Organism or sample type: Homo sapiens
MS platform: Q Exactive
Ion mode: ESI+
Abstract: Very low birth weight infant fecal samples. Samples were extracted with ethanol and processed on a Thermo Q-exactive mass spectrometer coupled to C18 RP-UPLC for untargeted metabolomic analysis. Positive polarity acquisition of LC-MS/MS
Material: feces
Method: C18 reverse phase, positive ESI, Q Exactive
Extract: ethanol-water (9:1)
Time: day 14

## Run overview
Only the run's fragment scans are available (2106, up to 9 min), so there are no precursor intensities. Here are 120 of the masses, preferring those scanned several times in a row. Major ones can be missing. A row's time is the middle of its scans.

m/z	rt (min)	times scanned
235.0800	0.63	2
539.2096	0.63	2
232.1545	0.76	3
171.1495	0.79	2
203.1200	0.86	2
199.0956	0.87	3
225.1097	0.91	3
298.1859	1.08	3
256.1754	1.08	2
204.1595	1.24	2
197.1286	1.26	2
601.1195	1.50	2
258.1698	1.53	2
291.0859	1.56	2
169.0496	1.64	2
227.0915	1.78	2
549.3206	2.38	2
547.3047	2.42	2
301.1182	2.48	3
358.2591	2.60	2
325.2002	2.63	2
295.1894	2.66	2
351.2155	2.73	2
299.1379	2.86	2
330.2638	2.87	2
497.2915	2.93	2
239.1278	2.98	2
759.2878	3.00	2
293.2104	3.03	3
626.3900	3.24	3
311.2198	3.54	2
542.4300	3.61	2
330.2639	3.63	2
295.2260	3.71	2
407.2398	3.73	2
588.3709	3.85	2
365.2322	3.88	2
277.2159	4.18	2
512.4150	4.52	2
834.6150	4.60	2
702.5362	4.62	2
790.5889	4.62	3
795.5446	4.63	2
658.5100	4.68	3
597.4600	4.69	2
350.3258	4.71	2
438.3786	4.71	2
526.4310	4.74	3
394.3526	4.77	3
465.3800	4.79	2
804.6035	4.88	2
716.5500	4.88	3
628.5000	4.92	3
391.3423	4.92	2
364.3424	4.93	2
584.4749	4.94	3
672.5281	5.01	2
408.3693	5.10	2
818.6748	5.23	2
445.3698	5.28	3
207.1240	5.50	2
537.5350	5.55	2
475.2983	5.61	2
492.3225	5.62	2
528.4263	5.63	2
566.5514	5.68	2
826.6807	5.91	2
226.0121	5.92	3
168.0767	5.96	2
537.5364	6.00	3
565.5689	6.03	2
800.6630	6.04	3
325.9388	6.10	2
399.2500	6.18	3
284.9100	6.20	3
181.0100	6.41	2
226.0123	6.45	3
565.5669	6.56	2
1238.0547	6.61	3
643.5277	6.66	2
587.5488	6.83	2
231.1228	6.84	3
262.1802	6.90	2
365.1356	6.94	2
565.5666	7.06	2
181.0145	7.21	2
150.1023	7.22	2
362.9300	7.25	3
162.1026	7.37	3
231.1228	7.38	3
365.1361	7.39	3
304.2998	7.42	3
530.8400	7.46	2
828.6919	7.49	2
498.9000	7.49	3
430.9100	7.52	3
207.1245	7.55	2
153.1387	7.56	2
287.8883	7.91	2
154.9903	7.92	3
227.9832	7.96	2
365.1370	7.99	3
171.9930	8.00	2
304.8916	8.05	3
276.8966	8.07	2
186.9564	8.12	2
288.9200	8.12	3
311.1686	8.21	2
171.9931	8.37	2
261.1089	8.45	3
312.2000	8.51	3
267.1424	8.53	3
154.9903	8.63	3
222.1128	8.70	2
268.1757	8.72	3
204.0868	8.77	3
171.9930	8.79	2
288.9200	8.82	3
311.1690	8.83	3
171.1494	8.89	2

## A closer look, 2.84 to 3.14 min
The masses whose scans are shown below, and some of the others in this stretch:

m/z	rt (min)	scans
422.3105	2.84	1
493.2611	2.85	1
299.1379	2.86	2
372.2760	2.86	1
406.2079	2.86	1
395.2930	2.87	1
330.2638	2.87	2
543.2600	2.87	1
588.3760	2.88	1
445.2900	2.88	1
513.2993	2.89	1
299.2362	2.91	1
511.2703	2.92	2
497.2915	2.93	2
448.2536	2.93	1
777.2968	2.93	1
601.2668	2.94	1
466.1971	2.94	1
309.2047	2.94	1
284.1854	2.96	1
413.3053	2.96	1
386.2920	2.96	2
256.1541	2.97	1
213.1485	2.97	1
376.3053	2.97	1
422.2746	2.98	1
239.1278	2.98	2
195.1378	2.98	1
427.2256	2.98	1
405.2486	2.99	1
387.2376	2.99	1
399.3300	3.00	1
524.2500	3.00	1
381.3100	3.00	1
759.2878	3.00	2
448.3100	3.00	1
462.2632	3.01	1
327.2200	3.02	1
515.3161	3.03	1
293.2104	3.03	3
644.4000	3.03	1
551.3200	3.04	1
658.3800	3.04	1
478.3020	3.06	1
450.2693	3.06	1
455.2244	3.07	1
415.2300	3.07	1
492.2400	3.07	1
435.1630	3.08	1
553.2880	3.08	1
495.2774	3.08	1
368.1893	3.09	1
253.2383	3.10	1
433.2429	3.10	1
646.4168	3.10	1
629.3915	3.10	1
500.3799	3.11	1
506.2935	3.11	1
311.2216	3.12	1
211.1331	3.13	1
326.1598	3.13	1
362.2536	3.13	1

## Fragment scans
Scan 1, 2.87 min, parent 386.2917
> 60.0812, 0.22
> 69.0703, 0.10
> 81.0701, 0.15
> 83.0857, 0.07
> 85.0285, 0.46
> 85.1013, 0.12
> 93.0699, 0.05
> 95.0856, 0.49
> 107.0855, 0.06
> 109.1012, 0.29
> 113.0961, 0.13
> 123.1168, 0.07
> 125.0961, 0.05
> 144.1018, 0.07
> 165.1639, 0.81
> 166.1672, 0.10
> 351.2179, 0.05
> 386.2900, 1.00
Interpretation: Level 3: CAR 14:1;O | C21H39NO5 | [M+H]+. The places of the oxygens and of any double bond are not determined.
Fragment ions: 60.0812 C3H10N+; 69.0703 C5H9+; 81.0701 C6H9+; 83.0857 C6H11+; 85.0285 C4H5O2+; 85.1013 C6H13+; 93.0699 C7H9+; 95.0856 C7H11+; 107.0855 C8H11+; 109.1012 C8H13+; 113.0961 C7H13O+; 123.1168 C9H15+; 125.0961 C8H13O+; 144.1018 C7H14NO2+; 165.1639 C12H21+; 386.2900 C21H40NO5+ (precursor)

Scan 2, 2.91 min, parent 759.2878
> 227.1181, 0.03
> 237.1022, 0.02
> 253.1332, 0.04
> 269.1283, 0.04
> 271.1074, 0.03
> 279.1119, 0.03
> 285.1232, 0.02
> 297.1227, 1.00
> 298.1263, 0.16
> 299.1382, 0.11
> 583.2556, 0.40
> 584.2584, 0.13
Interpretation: C39H43N4O12+; most likely C39H42N4O12 as [M+H]+. No structure assigned. (p = 0.88). Class: Tetrapyrroles and derivatives.
Fragment ions: 297.1227 C17H17N2O3+; 299.1382 C17H19N2O3+; 583.2556 C33H35N4O6+

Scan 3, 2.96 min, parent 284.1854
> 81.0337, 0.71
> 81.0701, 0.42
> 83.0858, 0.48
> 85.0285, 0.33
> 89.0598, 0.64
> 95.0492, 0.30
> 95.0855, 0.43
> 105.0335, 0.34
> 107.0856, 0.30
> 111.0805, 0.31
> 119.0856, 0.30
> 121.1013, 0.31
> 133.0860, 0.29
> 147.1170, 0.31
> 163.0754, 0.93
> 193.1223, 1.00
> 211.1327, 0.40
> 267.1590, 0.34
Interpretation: Tentative composition C15H26NO4+. (p = 0.78).
Fragment ions: 81.0337 C5H5O+; 81.0701 C6H9+; 83.0858 C6H11+; 85.0285 C4H5O2+; 95.0492 C6H7O+; 95.0855 C7H11+; 105.0335 C7H5O+; 107.0856 C8H11+; 111.0805 C7H11O+; 119.0856 C9H11+; 121.1013 C9H13+; 147.1170 C11H15+; 193.1223 C12H17O2+ (C3H9NO2 lost); 211.1327 C12H19O3+ (C3H7NO lost); 267.1590 C15H23O4+ (NH3 lost)

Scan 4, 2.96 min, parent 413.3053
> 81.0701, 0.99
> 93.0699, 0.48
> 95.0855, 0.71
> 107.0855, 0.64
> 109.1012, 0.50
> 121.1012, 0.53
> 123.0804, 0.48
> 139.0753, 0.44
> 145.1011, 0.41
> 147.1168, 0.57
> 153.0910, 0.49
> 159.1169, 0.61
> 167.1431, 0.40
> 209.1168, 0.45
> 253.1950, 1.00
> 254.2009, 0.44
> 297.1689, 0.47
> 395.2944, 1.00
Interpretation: Ion formula C27H41O3+; adduct and structure open. (p = 1.00). Class: Steroids and steroid derivatives.
Fragment ions: 81.0701 C6H9+; 93.0699 C7H9+; 95.0855 C7H11+; 107.0855 C8H11+; 109.1012 C8H13+; 121.1012 C9H13+; 123.0804 C8H11O+; 139.0753 C8H11O2+; 145.1011 C11H13+; 147.1168 C11H15+; 153.0910 C9H13O2+; 159.1169 C12H15+; 167.1431 C11H19O+; 209.1168 C12H17O3+; 253.1950 C19H25+; 395.2944 C27H39O2+ (H2O lost)

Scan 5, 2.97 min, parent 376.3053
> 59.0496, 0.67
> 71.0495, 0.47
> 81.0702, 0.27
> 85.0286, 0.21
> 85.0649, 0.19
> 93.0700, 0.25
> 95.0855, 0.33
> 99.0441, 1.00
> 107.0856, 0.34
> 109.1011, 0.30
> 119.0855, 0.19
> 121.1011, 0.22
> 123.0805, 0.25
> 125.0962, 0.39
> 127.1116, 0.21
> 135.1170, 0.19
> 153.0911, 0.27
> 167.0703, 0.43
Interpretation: C20H42NO5+; most likely C20H38O5 as [M+NH4]+. No structure assigned. (p = 0.80).
Fragment ions: 59.0496 C3H7O+; 71.0495 C4H7O+; 81.0702 C6H9+; 85.0286 C4H5O2+; 85.0649 C5H9O+; 93.0700 C7H9+; 95.0855 C7H11+; 99.0441 C5H7O2+; 107.0856 C8H11+; 109.1011 C8H13+; 119.0855 C9H11+; 121.1011 C9H13+; 123.0805 C8H11O+; 125.0962 C8H13O+; 127.1116 C8H15O+; 135.1170 C10H15+; 153.0911 C9H13O2+; 167.0703 C9H11O3+

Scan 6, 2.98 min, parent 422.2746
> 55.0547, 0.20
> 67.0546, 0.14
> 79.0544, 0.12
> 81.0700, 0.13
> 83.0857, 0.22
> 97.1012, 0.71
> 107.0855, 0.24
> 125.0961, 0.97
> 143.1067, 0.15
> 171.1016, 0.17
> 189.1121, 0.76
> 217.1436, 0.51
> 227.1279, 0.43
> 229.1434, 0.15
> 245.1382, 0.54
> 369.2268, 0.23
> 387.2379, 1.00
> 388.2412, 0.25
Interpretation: Tentative composition C20H40NO8+.
Fragment ions: 55.0547 C4H7+; 67.0546 C5H7+; 79.0544 C6H7+; 81.0700 C6H9+; 83.0857 C6H11+; 97.1012 C7H13+; 107.0855 C8H11+; 125.0961 C8H13O+; 143.1067 C8H15O2+; 171.1016 C9H15O3+; 189.1121 C9H17O4+; 217.1436 C11H21O4+; 227.1279 C12H19O4+; 229.1434 C12H21O4+; 245.1382 C12H21O5+; 369.2268 C20H33O6+ (2 H2O + NH3 lost); 387.2379 C20H35O7+ (H2O + NH3 lost)

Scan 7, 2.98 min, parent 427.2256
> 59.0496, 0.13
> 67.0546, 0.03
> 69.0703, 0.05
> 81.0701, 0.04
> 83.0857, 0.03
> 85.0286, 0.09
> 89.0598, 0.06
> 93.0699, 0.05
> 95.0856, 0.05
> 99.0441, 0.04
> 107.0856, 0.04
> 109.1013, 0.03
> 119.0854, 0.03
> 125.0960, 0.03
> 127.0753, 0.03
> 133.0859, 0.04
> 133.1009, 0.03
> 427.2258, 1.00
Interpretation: Fragments with one fitting formula: 133.1009 C10H13+, 119.0854 C9H11+, 109.1013 C8H13+, 107.0856 C8H11+, 95.0856 C7H11+, 93.0699 C7H9+, 89.0598 C4H9O2+, 85.0286 C4H5O2+, 83.0857 C6H11+, 81.0701 C6H9+, 69.0703 C5H9+, 67.0546 C5H7+, 59.0496 C3H7O+. Commonly read as 89.0598 (polyethylene glycol unit), though other structures fit. Candidate ion formulas, none certain: C21H35N2O5S+, score 0.18. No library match.

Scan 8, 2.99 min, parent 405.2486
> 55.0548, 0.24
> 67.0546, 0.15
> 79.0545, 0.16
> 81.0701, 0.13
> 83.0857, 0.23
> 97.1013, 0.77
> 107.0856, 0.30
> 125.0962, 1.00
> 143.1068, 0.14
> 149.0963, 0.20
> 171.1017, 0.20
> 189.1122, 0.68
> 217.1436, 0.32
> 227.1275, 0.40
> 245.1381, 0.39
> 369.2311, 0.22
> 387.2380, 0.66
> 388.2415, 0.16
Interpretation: Tentative composition C20H37O8+.
Fragment ions: 55.0548 C4H7+; 67.0546 C5H7+; 79.0545 C6H7+; 81.0701 C6H9+; 83.0857 C6H11+; 97.1013 C7H13+; 107.0856 C8H11+; 125.0962 C8H13O+; 143.1068 C8H15O2+; 149.0963 C10H13O+; 171.1017 C9H15O3+; 189.1122 C9H17O4+; 217.1436 C11H21O4+; 227.1275 C12H19O4+; 245.1381 C12H21O5+; 387.2380 C20H35O7+ (H2O lost)

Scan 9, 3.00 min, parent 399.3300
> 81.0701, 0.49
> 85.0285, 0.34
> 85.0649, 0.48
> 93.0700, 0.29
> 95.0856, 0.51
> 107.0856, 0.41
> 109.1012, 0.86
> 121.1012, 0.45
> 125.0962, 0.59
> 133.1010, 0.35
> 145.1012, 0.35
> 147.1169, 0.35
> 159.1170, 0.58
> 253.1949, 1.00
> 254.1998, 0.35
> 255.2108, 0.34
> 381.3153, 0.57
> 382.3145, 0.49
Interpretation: Fragments with one fitting formula: 159.1170 C12H15+, 147.1169 C11H15+, 145.1012 C11H13+, 133.1010 C10H13+, 121.1012 C9H13+, 109.1012 C8H13+, 107.0856 C8H11+, 95.0856 C7H11+, 93.0700 C7H9+, 85.0285 C4H5O2+, 81.0701 C6H9+. No confident formula. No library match.

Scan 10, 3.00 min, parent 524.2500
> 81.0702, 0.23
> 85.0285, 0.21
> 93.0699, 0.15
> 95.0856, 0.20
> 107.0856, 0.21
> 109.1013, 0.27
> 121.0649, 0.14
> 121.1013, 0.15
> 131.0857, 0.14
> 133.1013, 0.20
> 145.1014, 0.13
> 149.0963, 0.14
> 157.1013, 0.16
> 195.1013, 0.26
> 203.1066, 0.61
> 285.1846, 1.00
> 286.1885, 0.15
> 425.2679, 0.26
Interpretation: Fragments with one fitting formula: 157.1013 C12H13+, 145.1014 C11H13+, 133.1013 C10H13+, 131.0857 C10H11+, 121.1013 C9H13+, 109.1013 C8H13+, 107.0856 C8H11+, 95.0856 C7H11+, 93.0699 C7H9+, 85.0285 C4H5O2+, 81.0702 C6H9+. Candidate ion formulas, none certain: C26H38NO10+, score 0.40. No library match.

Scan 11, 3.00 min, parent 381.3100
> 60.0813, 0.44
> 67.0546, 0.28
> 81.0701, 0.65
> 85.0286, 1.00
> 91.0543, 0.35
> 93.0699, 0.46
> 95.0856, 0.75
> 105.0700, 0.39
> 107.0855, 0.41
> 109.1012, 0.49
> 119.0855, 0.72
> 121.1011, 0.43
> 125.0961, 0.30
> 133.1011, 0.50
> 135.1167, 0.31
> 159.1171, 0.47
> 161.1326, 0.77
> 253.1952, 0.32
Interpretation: Fragments with one fitting formula: 161.1326 C12H17+, 159.1171 C12H15+, 135.1167 C10H15+, 133.1011 C10H13+, 121.1011 C9H13+, 119.0855 C9H11+, 109.1012 C8H13+, 107.0855 C8H11+, 105.0700 C8H9+, 95.0856 C7H11+, 93.0699 C7H9+, 91.0543 C7H7+, 85.0286 C4H5O2+, 81.0701 C6H9+, 67.0546 C5H7+, 60.0813 C3H10N+. Commonly read as 91.0543 (benzyl or tropylium), 85.0286 (the acylcarnitine marker), though other structures fit. Candidate ion formulas, none certain: C22H41N2O3+, score 0.43. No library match.

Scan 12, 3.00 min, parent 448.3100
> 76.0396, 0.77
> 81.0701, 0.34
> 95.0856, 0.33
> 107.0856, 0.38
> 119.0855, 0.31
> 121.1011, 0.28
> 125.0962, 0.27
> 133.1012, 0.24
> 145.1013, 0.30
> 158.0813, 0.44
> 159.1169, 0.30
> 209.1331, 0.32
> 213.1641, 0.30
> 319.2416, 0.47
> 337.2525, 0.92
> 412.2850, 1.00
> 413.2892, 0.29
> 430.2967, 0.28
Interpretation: Fragments with one fitting formula: 159.1169 C12H15+, 145.1013 C11H13+, 133.1012 C10H13+, 121.1011 C9H13+, 119.0855 C9H11+, 107.0856 C8H11+, 95.0856 C7H11+, 81.0701 C6H9+, 76.0396 C2H6NO2+. No confident formula. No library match.

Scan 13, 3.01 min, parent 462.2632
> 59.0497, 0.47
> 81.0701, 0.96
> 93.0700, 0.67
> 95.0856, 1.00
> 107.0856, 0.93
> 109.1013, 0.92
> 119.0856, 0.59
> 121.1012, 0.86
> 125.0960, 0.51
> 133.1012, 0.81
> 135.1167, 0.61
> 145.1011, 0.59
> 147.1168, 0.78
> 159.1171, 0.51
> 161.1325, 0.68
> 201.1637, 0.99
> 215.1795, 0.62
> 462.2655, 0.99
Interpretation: Fragments with one fitting formula: 161.1325 C12H17+, 159.1171 C12H15+, 147.1168 C11H15+, 145.1011 C11H13+, 135.1167 C10H15+, 133.1012 C10H13+, 121.1012 C9H13+, 119.0856 C9H11+, 109.1013 C8H13+, 107.0856 C8H11+, 95.0856 C7H11+, 93.0700 C7H9+, 81.0701 C6H9+, 59.0497 C3H7O+. Candidate ion formulas, none certain: C29H36NO4+, score 0.47. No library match.

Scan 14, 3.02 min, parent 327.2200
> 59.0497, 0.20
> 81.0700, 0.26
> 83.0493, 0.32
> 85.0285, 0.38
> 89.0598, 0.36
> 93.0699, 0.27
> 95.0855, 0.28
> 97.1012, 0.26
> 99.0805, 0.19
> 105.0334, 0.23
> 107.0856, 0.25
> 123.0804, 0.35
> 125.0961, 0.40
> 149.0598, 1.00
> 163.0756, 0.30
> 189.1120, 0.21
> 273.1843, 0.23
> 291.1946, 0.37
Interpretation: Fragments with one fitting formula: 107.0856 C8H11+, 97.1012 C7H13+, 95.0855 C7H11+, 93.0699 C7H9+, 89.0598 C4H9O2+, 85.0285 C4H5O2+, 81.0700 C6H9+, 59.0497 C3H7O+. Commonly read as 89.0598 (polyethylene glycol unit), though other structures fit. No confident formula. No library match.

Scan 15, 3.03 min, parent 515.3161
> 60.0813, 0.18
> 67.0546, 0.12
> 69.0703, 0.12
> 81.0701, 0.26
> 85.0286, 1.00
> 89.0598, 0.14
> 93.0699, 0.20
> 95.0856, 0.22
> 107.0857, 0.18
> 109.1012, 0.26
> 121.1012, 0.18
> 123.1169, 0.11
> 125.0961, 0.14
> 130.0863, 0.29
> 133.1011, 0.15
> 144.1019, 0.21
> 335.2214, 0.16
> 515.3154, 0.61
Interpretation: Fragments with one fitting formula: 133.1011 C10H13+, 123.1169 C9H15+, 121.1012 C9H13+, 109.1012 C8H13+, 107.0857 C8H11+, 95.0856 C7H11+, 93.0699 C7H9+, 89.0598 C4H9O2+, 85.0286 C4H5O2+, 81.0701 C6H9+, 69.0703 C5H9+, 67.0546 C5H7+, 60.0813 C3H10N+. Commonly read as 85.0286 (the acylcarnitine marker), though other structures fit. Candidate ion formulas, none certain: C26H47N2O6S+, score 0.10. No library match.

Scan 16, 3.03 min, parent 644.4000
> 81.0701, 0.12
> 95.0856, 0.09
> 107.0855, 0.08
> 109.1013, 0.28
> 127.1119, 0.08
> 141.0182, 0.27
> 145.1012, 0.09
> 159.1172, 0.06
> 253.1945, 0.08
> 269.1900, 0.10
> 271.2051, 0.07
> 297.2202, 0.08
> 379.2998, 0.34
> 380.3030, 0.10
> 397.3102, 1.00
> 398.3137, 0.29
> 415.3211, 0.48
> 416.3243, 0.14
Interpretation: C33H58NO11+; most likely C33H54O11 as [M+NH4]+. No structure assigned.

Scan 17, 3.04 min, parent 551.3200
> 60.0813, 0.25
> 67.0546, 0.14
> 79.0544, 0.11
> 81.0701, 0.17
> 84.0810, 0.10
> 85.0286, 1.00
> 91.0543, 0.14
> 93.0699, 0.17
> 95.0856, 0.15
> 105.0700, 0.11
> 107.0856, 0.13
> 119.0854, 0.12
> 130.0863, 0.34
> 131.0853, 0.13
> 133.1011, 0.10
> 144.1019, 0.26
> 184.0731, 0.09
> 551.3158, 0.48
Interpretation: Fragments with one fitting formula: 133.1011 C10H13+, 131.0853 C10H11+, 119.0854 C9H11+, 107.0856 C8H11+, 105.0700 C8H9+, 95.0856 C7H11+, 93.0699 C7H9+, 91.0543 C7H7+, 85.0286 C4H5O2+, 84.0810 C5H10N+, 81.0701 C6H9+, 79.0544 C6H7+, 67.0546 C5H7+, 60.0813 C3H10N+. Commonly read as 85.0286 (the acylcarnitine marker), though other structures fit. No confident formula. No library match.

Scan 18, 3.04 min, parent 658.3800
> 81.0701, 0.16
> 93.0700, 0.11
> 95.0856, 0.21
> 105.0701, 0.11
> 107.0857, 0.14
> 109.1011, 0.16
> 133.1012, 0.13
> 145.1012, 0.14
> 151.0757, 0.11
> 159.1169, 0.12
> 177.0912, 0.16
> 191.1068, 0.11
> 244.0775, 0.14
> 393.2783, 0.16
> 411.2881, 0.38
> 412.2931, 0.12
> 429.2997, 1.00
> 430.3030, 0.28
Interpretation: Tentative composition C33H56NO12+. (p = 0.59).
Fragment ions: 81.0701 C6H9+; 93.0700 C7H9+; 95.0856 C7H11+; 105.0701 C8H9+; 107.0857 C8H11+; 109.1011 C8H13+; 133.1012 C10H13+; 145.1012 C11H13+; 151.0757 C9H11O2+; 159.1169 C12H15+; 177.0912 C11H13O2+; 191.1068 C12H15O2+; 429.2997 C27H41O4+

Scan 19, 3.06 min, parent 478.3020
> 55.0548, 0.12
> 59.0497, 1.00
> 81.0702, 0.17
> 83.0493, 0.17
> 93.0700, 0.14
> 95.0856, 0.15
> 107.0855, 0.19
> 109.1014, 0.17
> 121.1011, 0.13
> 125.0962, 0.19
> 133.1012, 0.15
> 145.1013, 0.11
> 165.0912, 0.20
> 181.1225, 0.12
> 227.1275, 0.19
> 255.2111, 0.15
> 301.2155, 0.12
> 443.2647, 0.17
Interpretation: C23H44NO9+; most likely C23H40O9 as [M+NH4]+. No structure assigned. (p = 0.83).
Fragment ions: 55.0548 C4H7+; 59.0497 C3H7O+; 81.0702 C6H9+; 83.0493 C5H7O+; 93.0700 C7H9+; 95.0856 C7H11+; 107.0855 C8H11+; 109.1014 C8H13+; 121.1011 C9H13+; 125.0962 C8H13O+; 133.1012 C10H13+; 145.1013 C11H13+; 165.0912 C10H13O2+; 181.1225 C11H17O2+; 227.1275 C12H19O4+; 255.2111 C19H27+; 301.2155 C20H29O2+; 443.2647 C23H39O8+ (H2O + NH3 lost)

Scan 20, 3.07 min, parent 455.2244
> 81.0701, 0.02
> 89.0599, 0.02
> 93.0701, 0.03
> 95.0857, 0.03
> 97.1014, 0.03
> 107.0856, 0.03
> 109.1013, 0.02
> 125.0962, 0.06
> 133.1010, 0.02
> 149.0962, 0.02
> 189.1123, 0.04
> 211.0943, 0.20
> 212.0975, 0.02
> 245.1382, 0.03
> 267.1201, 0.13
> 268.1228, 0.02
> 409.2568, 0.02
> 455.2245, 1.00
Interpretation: Tentative composition C21H36NaO9+.
Fragment ions: 81.0701 C6H9+; 89.0599 C4H9O2+; 93.0701 C7H9+; 95.0857 C7H11+; 97.1014 C7H13+; 107.0856 C8H11+; 109.1013 C8H13+; 125.0962 C8H13O+; 133.1010 C10H13+; 149.0962 C10H13O+; 189.1123 C9H17O4+; 211.0943 C9H16NaO4+; 245.1382 C12H21O5+; 267.1201 C12H20NaO5+; 455.2245 C21H36NaO9+ (precursor)

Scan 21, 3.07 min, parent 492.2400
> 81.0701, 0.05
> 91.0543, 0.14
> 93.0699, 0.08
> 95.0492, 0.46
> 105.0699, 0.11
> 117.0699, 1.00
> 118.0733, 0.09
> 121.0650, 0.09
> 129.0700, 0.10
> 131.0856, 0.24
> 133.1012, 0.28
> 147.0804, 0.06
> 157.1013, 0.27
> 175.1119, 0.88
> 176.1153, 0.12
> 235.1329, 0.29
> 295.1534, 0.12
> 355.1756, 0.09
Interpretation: C22H38NO11+; most likely C22H34O11 as [M+NH4]+. No structure assigned. (p = 0.88).
Fragment ions: 81.0701 C6H9+; 91.0543 C7H7+; 93.0699 C7H9+; 95.0492 C6H7O+; 105.0699 C8H9+; 117.0699 C9H9+; 121.0650 C8H9O+; 129.0700 C10H9+; 131.0856 C10H11+; 133.1012 C10H13+; 147.0804 C10H11O+; 157.1013 C12H13+; 175.1119 C12H15O+; 235.1329 C14H19O3+; 295.1534 C16H23O5+; 355.1756 C18H27O7+

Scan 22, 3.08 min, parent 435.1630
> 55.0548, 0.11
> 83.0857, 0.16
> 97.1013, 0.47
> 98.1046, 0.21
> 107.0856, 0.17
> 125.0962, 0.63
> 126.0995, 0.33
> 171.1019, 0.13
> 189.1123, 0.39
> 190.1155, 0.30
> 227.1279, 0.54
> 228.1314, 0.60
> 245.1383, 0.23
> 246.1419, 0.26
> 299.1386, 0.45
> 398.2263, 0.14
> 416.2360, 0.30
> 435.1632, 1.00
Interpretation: C20H28NaO9+; most likely C20H28O9 as [M+Na]+. No structure assigned. Another ion of the same compound would help confirm this. (p = 0.78).
Fragment ions: 55.0548 C4H7+; 83.0857 C6H11+; 97.1013 C7H13+; 107.0856 C8H11+; 125.0962 C8H13O+; 171.1019 C9H15O3+; 189.1123 C9H17O4+; 227.1279 C12H19O4+; 245.1383 C12H21O5+; 246.1419 C19H18+•; 435.1632 C20H28NaO9+ (precursor)

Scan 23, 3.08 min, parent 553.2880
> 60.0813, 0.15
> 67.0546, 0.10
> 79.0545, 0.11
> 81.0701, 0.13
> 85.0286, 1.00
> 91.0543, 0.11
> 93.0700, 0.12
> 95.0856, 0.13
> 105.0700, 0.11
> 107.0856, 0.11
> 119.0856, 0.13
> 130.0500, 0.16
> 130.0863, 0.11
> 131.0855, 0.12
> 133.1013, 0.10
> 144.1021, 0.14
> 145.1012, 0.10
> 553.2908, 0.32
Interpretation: Fragments with one fitting formula: 145.1012 C11H13+, 133.1013 C10H13+, 131.0855 C10H11+, 130.0500 C5H8NO3+, 119.0856 C9H11+, 107.0856 C8H11+, 105.0700 C8H9+, 95.0856 C7H11+, 93.0700 C7H9+, 91.0543 C7H7+, 85.0286 C4H5O2+, 81.0701 C6H9+, 79.0545 C6H7+, 67.0546 C5H7+, 60.0813 C3H10N+. Commonly read as 85.0286 (the acylcarnitine marker), though other structures fit. No confident formula. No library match.

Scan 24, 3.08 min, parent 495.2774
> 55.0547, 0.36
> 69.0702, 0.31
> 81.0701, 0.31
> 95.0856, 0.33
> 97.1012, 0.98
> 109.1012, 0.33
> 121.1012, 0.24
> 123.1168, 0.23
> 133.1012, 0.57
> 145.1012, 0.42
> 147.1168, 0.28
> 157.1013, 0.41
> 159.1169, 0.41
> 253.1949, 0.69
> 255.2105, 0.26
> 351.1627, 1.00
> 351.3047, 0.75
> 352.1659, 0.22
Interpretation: Candidate ion formulas, none certain: C27H43O6S+, score 0.55. Under C27H43O6S+: fragments: 351.3047 C26H39+, 351.1627 C19H27O4S+, 255.2105 C19H27+, 253.1949 C19H25+, 159.1169 C12H15+, 157.1013 C12H13+, 147.1168 C11H15+, 145.1012 C11H13+, 133.1012 C10H13+, 123.1168 C9H15+, 121.1012 C9H13+, 109.1012 C8H13+, 97.1012 C7H13+, 95.0856 C7H11+, 81.0701 C6H9+, 69.0702 C5H9+, 55.0547 C4H7+. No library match. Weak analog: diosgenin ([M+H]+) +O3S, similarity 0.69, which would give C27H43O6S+.

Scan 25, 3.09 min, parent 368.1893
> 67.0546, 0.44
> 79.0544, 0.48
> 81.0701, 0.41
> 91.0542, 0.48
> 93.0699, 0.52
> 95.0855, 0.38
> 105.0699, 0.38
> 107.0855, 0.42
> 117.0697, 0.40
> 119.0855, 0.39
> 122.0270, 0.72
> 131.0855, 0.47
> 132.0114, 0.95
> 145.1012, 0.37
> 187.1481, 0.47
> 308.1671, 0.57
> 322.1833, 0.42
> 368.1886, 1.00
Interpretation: C19H30NO4S+; most likely C19H29NO4S as [M+H]+. No structure assigned. (p = 0.88).
Fragment ions: 67.0546 C5H7+; 79.0544 C6H7+; 81.0701 C6H9+; 91.0542 C7H7+; 93.0699 C7H9+; 95.0855 C7H11+; 105.0699 C8H9+; 107.0855 C8H11+; 117.0697 C9H9+; 119.0855 C9H11+; 122.0270 C3H8NO2S+; 131.0855 C10H11+; 132.0114 C4H6NO2S+; 145.1012 C11H13+; 187.1481 C14H19+; 308.1671 C17H26NO2S+ (C2H4O2 lost); 322.1833 C18H28NO2S+ (CH2O2 lost); 368.1886 C19H30NO4S+ (precursor)

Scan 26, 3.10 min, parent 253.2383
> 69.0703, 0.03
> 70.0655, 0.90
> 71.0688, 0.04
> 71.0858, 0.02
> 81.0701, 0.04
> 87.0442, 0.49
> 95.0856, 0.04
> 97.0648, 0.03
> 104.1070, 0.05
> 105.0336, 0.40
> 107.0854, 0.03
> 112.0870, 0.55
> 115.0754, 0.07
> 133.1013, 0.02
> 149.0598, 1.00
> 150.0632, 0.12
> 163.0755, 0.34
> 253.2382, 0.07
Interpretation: Fragments with one fitting formula: 70.0655 C4H8N+. Commonly read as 70.0655 (proline immonium), though other structures fit. No confident formula. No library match.

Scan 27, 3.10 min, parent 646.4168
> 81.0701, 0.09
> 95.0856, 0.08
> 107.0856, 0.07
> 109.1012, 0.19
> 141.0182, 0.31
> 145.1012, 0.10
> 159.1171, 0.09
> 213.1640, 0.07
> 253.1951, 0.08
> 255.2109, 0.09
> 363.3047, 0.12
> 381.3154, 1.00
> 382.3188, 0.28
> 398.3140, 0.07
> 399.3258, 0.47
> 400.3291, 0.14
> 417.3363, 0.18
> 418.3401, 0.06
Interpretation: C33H60NO11+; most likely C33H56O11 as [M+NH4]+. No structure assigned.

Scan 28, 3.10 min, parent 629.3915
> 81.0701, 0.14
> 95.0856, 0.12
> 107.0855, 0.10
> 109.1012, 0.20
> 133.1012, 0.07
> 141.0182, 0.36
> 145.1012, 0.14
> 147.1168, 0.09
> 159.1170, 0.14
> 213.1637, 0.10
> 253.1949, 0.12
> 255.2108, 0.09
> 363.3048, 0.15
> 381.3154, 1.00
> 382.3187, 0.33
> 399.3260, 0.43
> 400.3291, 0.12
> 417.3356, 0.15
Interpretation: Elutes with scan 27, and the two masses fit one molecule, C33H56O11, as [M+NH4]+ there and [M+H]+ here. So this ion is probably C33H57O11+.
Fragment ions: 81.0701 C6H9+; 95.0856 C7H11+; 107.0855 C8H11+; 109.1012 C8H13+; 133.1012 C10H13+; 141.0182 C6H5O4+; 145.1012 C11H13+; 147.1168 C11H15+; 159.1170 C12H15+; 213.1637 C16H21+; 253.1949 C19H25+; 255.2108 C19H27+; 399.3260 C27H43O2+; 417.3356 C27H45O3+

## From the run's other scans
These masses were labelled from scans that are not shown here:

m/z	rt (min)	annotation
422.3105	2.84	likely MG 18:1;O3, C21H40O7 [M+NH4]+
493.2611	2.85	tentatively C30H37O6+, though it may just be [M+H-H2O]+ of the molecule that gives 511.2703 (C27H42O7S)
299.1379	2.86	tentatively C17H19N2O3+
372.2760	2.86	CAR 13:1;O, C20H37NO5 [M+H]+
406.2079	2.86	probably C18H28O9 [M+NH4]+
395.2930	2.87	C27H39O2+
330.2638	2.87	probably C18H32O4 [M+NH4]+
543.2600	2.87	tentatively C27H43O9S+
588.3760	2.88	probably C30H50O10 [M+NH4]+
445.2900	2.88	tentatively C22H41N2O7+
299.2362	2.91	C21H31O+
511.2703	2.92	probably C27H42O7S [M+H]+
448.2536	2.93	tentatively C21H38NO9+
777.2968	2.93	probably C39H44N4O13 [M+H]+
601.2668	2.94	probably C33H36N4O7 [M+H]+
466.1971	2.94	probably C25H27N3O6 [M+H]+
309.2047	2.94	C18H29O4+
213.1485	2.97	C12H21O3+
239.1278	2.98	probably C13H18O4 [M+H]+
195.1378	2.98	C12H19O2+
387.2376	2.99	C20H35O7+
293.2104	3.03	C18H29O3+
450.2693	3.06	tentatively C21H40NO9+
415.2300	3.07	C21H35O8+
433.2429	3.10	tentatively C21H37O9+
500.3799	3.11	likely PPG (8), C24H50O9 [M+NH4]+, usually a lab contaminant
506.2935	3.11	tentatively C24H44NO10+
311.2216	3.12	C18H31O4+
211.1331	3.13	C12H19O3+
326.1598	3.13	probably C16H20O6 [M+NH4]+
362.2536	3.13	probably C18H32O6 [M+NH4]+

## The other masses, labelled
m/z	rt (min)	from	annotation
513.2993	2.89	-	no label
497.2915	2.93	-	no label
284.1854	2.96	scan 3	tentatively C15H26NO4+
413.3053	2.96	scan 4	C27H41O3+
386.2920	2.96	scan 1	CAR 14:1;O, C21H39NO5 [M+H]+
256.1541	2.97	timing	probably [M+NH4]+ of the molecule that gives 239.1278 (C13H18O4)
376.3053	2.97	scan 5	probably C20H38O5 [M+NH4]+
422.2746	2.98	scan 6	tentatively C20H40NO8+
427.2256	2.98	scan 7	no label
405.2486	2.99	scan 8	tentatively C20H37O8+
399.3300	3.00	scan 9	no label
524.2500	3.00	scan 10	no label
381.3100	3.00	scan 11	no label
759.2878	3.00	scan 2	probably C39H42N4O12 [M+H]+
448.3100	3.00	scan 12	no label
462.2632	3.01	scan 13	no label
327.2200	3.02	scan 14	no label
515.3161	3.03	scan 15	no label
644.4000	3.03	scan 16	probably C33H54O11 [M+NH4]+
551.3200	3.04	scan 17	no label
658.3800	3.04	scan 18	tentatively C33H56NO12+
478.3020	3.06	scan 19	probably C23H40O9 [M+NH4]+
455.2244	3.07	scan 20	tentatively C21H36NaO9+
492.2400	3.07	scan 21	probably C22H34O11 [M+NH4]+
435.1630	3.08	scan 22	probably C20H28O9 [M+Na]+
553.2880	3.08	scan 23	no label
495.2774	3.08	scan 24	no label
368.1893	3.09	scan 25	probably C19H29NO4S [M+H]+
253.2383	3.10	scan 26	no label
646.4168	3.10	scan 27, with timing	probably [M+NH4]+ of the molecule that gives 629.3915 (C33H56O11)
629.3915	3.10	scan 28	probably C33H56O11 [M+H]+

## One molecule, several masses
- At 2.98 min, 2 masses probably come from one molecule, C13H18O4: 239.1278 [M+H]+ and 256.1541 [M+NH4]+.
- At 3.10 min, 2 masses probably come from one molecule, C33H56O11: 629.3915 [M+H]+ and 646.4168 [M+NH4]+.